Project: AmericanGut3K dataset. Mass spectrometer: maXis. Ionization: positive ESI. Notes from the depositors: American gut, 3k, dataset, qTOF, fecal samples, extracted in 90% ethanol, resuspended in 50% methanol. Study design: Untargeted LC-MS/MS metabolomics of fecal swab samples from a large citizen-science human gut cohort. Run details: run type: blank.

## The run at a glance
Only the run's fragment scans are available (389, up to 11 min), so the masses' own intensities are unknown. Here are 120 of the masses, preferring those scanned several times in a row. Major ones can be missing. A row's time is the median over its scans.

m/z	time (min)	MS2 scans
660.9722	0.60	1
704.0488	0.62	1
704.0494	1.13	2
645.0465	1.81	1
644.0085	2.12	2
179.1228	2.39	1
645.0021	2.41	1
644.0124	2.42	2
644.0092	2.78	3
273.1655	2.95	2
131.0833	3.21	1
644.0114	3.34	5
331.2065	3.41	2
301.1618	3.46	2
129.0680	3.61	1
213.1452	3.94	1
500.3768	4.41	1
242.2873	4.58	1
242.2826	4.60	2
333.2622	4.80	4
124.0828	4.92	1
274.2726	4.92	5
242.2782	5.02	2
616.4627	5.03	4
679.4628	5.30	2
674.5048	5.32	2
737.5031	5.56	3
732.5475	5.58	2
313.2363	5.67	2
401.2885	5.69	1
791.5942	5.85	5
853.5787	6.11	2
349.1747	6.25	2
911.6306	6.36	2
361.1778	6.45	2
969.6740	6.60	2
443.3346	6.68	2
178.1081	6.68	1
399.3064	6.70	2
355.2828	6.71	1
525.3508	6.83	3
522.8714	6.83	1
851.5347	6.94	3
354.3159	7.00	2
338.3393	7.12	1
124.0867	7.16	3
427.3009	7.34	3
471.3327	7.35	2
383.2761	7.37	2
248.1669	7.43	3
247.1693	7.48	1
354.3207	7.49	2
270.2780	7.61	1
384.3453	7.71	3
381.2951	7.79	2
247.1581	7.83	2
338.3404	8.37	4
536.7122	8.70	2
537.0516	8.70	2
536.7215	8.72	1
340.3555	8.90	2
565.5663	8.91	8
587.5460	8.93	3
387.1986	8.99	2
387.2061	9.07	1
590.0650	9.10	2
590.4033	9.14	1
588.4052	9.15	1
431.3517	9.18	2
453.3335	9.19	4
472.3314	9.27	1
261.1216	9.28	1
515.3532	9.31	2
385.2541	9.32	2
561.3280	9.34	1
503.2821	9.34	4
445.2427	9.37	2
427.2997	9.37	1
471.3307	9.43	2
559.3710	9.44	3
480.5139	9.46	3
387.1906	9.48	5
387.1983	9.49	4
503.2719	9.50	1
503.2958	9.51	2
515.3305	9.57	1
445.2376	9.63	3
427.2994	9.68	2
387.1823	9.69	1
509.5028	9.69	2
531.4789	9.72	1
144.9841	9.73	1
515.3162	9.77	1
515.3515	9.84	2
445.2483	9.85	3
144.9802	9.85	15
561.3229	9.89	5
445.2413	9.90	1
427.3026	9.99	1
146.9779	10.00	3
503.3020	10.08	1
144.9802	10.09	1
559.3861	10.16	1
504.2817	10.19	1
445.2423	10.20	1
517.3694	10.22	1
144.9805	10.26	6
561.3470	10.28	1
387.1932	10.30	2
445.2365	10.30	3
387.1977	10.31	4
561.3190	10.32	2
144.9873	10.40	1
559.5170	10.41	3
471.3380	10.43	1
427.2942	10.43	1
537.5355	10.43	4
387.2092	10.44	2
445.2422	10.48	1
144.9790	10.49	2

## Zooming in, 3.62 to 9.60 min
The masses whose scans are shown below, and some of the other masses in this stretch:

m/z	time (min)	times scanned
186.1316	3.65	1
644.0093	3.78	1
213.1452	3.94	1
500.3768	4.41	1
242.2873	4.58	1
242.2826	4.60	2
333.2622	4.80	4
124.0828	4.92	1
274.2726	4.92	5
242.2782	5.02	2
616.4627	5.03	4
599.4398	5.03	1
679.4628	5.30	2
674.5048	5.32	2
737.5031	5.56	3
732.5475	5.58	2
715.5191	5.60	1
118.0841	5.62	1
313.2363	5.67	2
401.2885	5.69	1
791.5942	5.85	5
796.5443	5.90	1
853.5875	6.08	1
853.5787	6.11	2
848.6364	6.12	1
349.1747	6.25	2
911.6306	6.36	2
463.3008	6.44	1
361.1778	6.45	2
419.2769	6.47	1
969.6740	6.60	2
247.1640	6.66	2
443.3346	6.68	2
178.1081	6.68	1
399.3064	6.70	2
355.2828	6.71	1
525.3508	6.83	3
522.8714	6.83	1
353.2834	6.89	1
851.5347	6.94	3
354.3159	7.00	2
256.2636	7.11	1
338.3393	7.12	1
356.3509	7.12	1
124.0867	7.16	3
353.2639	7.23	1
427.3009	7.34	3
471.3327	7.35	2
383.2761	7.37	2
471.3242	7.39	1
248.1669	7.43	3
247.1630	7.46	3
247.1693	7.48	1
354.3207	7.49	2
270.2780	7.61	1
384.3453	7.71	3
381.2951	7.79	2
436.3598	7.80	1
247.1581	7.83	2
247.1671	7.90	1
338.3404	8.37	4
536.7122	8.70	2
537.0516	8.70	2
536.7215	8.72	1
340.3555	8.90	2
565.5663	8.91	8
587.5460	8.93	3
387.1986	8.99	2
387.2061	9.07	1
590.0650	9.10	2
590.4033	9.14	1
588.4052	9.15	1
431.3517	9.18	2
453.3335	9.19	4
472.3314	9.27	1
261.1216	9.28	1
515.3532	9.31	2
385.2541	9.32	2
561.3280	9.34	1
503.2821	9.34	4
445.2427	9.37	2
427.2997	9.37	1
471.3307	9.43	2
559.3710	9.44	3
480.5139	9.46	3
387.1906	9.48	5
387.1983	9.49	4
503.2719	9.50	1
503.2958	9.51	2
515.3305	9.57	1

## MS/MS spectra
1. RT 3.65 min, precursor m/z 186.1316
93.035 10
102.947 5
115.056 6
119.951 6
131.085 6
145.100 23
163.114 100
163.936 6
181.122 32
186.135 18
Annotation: No formula scored well. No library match.

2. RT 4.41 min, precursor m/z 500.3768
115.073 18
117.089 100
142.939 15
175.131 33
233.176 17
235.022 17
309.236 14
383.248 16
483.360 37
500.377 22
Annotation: The ion is C24H54NO9+. This scan alone may not settle the call. Much of the strong signal is not assigned to this ion.

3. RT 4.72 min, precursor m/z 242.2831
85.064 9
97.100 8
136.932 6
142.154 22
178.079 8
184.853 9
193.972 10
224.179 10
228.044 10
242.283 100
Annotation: The ion is C16H36N+. This scan alone may not settle the call.

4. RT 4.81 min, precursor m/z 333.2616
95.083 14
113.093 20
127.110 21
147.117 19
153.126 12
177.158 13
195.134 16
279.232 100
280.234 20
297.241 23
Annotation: Tentative composition C18H37O5+. This scan alone may not settle the call. Much of the strong signal is not assigned to this ion.

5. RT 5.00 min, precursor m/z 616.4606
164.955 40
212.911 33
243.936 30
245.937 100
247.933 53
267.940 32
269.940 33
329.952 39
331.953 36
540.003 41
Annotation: Tentative composition C30H66NO11+. This scan alone may not settle the call. Much of the strong signal is not assigned to this ion.

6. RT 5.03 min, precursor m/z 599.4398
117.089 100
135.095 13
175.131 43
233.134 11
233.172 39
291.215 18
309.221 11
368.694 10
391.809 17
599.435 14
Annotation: The ion is C30H63O11+. This scan alone may not settle the call. Much of the strong signal is not assigned to this ion.

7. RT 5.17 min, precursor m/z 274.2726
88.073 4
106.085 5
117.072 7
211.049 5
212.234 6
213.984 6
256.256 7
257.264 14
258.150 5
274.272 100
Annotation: Tentative composition C16H36NO2+. This scan alone may not settle the call.

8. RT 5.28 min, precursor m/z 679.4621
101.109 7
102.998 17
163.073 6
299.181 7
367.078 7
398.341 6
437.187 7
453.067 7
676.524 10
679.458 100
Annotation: Tentative composition C33H68NaO12+. Another ion of the same compound would help confirm this.

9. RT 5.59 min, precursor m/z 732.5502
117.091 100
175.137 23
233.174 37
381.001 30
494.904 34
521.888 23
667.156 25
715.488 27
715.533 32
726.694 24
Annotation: Tentative composition C36H78NO13+. This scan alone may not settle the call.

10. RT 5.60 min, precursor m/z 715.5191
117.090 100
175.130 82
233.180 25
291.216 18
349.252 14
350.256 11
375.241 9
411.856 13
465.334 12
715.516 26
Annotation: Tentative composition C36H75O13+. This scan alone may not settle the call.

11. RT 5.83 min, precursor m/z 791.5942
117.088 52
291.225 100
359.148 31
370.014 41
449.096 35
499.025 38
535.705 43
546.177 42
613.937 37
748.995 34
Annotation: Tentative composition C42H84N2O9P+. This scan alone may not settle the call.

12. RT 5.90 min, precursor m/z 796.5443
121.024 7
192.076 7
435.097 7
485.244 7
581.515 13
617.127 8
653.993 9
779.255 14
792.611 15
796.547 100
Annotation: Tentative composition C42H80NNaO9P+. Another ion of the same compound would help confirm this.

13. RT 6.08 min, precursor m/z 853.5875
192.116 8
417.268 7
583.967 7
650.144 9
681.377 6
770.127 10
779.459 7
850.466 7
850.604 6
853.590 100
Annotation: Tentative composition C42H86NaO15+. Another ion of the same compound would help confirm this.

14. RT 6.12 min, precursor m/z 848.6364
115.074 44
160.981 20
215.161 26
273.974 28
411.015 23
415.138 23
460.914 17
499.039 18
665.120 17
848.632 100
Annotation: Tentative composition C42H90NO15+. This scan alone may not settle the call.

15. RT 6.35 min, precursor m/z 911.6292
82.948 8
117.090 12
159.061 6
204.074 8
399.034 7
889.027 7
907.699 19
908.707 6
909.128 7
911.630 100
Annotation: Tentative composition C45H92NaO16+. Another ion of the same compound would help confirm this.

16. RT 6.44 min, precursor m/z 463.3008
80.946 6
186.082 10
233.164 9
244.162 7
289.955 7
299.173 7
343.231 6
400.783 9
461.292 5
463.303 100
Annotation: Tentative composition C25H44NaO6+. Another ion of the same compound would help confirm this.

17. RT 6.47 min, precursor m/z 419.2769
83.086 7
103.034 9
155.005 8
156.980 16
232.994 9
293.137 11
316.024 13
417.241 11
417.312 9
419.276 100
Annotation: Tentative composition C25H39O5+. This scan alone may not settle the call.

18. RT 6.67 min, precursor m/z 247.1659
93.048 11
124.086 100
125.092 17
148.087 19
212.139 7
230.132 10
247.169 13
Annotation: Tentative composition C12H19N6+. This scan alone may not settle the call. (p = 0.80).
Annotated peaks:
124.086: C6H10N3+ (C6H9N3 lost)
148.087: C8H10N3+ (C4H9N3 lost)

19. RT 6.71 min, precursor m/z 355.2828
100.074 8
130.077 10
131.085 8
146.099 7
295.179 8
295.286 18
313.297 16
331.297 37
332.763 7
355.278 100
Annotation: By mass alone: 131.085 C10H11+. No formula scored well. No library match.

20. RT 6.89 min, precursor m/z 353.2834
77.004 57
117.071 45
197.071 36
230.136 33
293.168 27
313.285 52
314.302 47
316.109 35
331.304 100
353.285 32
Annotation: No formula scored well. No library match.

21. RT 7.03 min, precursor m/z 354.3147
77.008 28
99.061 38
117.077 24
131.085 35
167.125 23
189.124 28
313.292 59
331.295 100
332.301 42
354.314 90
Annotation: Tentative composition C23H41NNa+. Another ion of the same compound would help confirm this. Much of the strong signal is not assigned to this ion.

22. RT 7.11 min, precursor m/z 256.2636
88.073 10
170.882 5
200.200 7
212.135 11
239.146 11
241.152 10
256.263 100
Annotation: Tentative composition C16H34NO+.

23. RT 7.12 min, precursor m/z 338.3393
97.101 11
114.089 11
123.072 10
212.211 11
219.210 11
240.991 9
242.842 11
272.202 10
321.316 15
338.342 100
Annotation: Tentative composition C22H44NO+. This scan alone may not settle the call.

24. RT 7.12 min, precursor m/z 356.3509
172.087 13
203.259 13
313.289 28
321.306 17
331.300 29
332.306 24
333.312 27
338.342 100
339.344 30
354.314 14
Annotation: Tentative composition C22H46NO2+.

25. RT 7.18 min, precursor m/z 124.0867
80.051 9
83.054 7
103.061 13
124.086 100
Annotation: Tentative composition C6H10N3+. This scan alone may not settle the call.

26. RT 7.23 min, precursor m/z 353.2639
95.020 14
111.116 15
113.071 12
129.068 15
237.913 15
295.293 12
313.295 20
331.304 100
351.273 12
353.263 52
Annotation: Tentative composition C19H38NaO4+. Another ion of the same compound would help confirm this. Much of the strong signal is not assigned to this ion.

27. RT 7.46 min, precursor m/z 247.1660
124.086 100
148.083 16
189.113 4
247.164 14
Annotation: Tentative composition C12H19N6+. (p = 0.74).
Annotated peaks:
124.086: C6H10N3+ (C6H9N3 lost)
189.113: C10H13N4+ (C2H6N2 lost)
247.164: C12H19N6+ precursor

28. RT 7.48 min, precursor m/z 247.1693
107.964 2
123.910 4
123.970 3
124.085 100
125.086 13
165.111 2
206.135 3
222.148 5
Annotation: Tentative composition C16H23O2+. This scan alone may not settle the call. Much of the strong signal is not assigned to this ion.

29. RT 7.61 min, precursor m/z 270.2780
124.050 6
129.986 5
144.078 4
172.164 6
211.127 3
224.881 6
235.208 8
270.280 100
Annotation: The ion is C17H36NO+. This scan alone may not settle the call.

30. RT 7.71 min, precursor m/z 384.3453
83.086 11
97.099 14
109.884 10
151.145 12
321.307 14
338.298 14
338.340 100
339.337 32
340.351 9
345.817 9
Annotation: Tentative composition C23H46NO3+. (p = 0.87).
Annotated peaks:
83.086: C6H11+
338.340: C22H44NO+ (CH2O2 lost)

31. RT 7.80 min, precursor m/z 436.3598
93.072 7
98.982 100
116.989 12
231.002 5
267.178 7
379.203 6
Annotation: Tentative composition C24H52O4P+. What was isolated is the M+1 isotope of that ion.

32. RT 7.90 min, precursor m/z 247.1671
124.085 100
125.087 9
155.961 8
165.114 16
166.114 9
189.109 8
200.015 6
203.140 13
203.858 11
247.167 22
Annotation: Tentative composition C12H19N6+. This scan alone may not settle the call. Much of the strong signal is not assigned to this ion.

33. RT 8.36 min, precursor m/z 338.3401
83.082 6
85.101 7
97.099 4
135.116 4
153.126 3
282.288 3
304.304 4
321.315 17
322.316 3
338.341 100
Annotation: Probably FA 22:1 amide, C22H43NO, as [M+H]+. (p = 0.75).
Annotated peaks:
85.101: C6H13+
135.116: C10H15+
321.315: C22H41O+ (NH3 lost)
338.341: C22H44NO+ precursor

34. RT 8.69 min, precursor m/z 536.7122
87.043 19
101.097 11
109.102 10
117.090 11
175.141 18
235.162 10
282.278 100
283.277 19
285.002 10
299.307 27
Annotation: By mass alone: 109.102 C8H13+, 101.097 C6H13O+. No formula scored well. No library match.

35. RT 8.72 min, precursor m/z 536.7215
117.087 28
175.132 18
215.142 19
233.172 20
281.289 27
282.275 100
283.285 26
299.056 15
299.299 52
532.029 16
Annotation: No formula scored well. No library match.

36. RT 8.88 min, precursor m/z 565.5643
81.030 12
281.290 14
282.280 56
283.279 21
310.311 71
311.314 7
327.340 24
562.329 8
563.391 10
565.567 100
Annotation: [M+H]+ of C36H72N2O2; a weak lead is N-[2-(hexadecanoylamino)ethyl]octadecanamide, CCCCCCCCCCCCCCCCCC(=O)NCCNC(=O)CCCCCCCCCCCCCCC or something close to it. This scan alone may not settle the call. (p = 0.64).
Annotated peaks:
282.280: C18H36NO+
310.311: C20H40NO+
565.567: C36H73N2O2+ precursor

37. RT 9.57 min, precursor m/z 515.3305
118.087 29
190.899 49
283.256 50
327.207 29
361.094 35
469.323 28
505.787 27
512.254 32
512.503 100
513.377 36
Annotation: Neutral losses: CH2O2 to 469.323. By mass alone: 118.087 C5H12NO2+. No formula scored well. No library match.

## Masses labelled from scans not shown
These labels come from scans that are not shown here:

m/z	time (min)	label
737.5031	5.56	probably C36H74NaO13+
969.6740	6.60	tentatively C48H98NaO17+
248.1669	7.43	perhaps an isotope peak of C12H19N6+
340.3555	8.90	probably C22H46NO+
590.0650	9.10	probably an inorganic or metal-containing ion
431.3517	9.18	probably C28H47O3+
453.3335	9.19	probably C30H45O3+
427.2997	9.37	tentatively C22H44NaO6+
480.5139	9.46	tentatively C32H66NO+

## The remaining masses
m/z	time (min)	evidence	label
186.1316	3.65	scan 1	unknown
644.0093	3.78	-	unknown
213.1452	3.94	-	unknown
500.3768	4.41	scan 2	probably C24H54NO9+ (the spectrum may be mixed)
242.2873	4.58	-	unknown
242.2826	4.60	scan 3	probably C16H36N+
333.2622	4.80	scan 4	tentatively C18H37O5+ (the spectrum may be mixed)
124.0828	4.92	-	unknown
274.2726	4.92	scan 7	tentatively C16H36NO2+
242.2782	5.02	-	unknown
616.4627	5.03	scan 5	tentatively C30H66NO11+ (the spectrum may be mixed)
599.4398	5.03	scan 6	probably C30H63O11+ (the spectrum may be mixed)
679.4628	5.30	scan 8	tentatively C33H68NaO12+
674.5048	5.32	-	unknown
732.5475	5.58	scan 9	tentatively C36H78NO13+
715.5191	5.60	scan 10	tentatively C36H75O13+
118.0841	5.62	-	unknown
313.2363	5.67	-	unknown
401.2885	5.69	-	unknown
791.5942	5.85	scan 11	tentatively C42H84N2O9P+
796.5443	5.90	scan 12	tentatively C42H80NNaO9P+
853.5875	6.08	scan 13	tentatively C42H86NaO15+
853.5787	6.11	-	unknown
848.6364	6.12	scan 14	tentatively C42H90NO15+
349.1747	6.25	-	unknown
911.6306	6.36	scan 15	tentatively C45H92NaO16+
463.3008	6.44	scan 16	tentatively C25H44NaO6+
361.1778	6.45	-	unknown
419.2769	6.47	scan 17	tentatively C25H39O5+
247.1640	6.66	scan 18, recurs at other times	tentatively C12H19N6+ (perhaps background, or a peak's tail)
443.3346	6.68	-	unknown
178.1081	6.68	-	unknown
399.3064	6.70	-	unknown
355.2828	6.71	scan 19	unknown
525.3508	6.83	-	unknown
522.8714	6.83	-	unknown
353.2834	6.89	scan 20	unknown
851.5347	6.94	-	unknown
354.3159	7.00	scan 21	tentatively C23H41NNa+ (the spectrum may be mixed)
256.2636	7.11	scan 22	tentatively C16H34NO+
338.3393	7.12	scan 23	tentatively C22H44NO+
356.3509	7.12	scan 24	tentatively C22H46NO2+
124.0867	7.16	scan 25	tentatively C6H10N3+
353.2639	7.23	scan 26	tentatively C19H38NaO4+ (the spectrum may be mixed)
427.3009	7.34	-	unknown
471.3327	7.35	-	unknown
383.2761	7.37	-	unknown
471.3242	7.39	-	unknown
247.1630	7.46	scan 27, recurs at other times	tentatively C12H19N6+ (perhaps background, or a peak's tail)
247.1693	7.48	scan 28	tentatively C16H23O2+ (the spectrum may be mixed)
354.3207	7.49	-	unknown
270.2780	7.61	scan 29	probably C17H36NO+
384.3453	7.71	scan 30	tentatively C23H46NO3+
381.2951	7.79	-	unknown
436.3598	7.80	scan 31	perhaps an isotope peak of C24H52O4P+
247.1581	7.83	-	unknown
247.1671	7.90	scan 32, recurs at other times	tentatively C12H19N6+ (the spectrum may be mixed) (perhaps background, or a peak's tail)
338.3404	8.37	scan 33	likely FA 22:1 amide, C22H43NO [M+H]+, usually a lab contaminant
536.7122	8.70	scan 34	unknown
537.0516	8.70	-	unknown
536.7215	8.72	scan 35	unknown
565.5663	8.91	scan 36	tentatively N-[2-(hexadecanoylamino)ethyl]octadecanamide or an isomer, C36H72N2O2 [M+H]+, usually a lab contaminant
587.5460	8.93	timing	probably [M+Na]+ of the molecule that gives 565.5663 (tentatively N-[2-(hexadecanoylamino)ethyl]octadecanamide or an isomer), usually a lab contaminant
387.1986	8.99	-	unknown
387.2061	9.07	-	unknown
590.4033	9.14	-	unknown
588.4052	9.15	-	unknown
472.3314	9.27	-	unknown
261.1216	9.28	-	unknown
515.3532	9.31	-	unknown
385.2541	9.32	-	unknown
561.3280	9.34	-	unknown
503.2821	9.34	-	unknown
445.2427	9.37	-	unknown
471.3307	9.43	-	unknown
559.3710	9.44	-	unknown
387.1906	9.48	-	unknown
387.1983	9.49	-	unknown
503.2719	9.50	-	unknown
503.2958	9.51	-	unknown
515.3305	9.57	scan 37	unknown

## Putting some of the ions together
- At 8.91 min, 2 masses probably come from one molecule, tentatively N-[2-(hexadecanoylamino)ethyl]octadecanamide or an isomer (C36H72N2O2), usually a lab contaminant: 565.5663 [M+H]+ and 587.5460 [M+Na]+.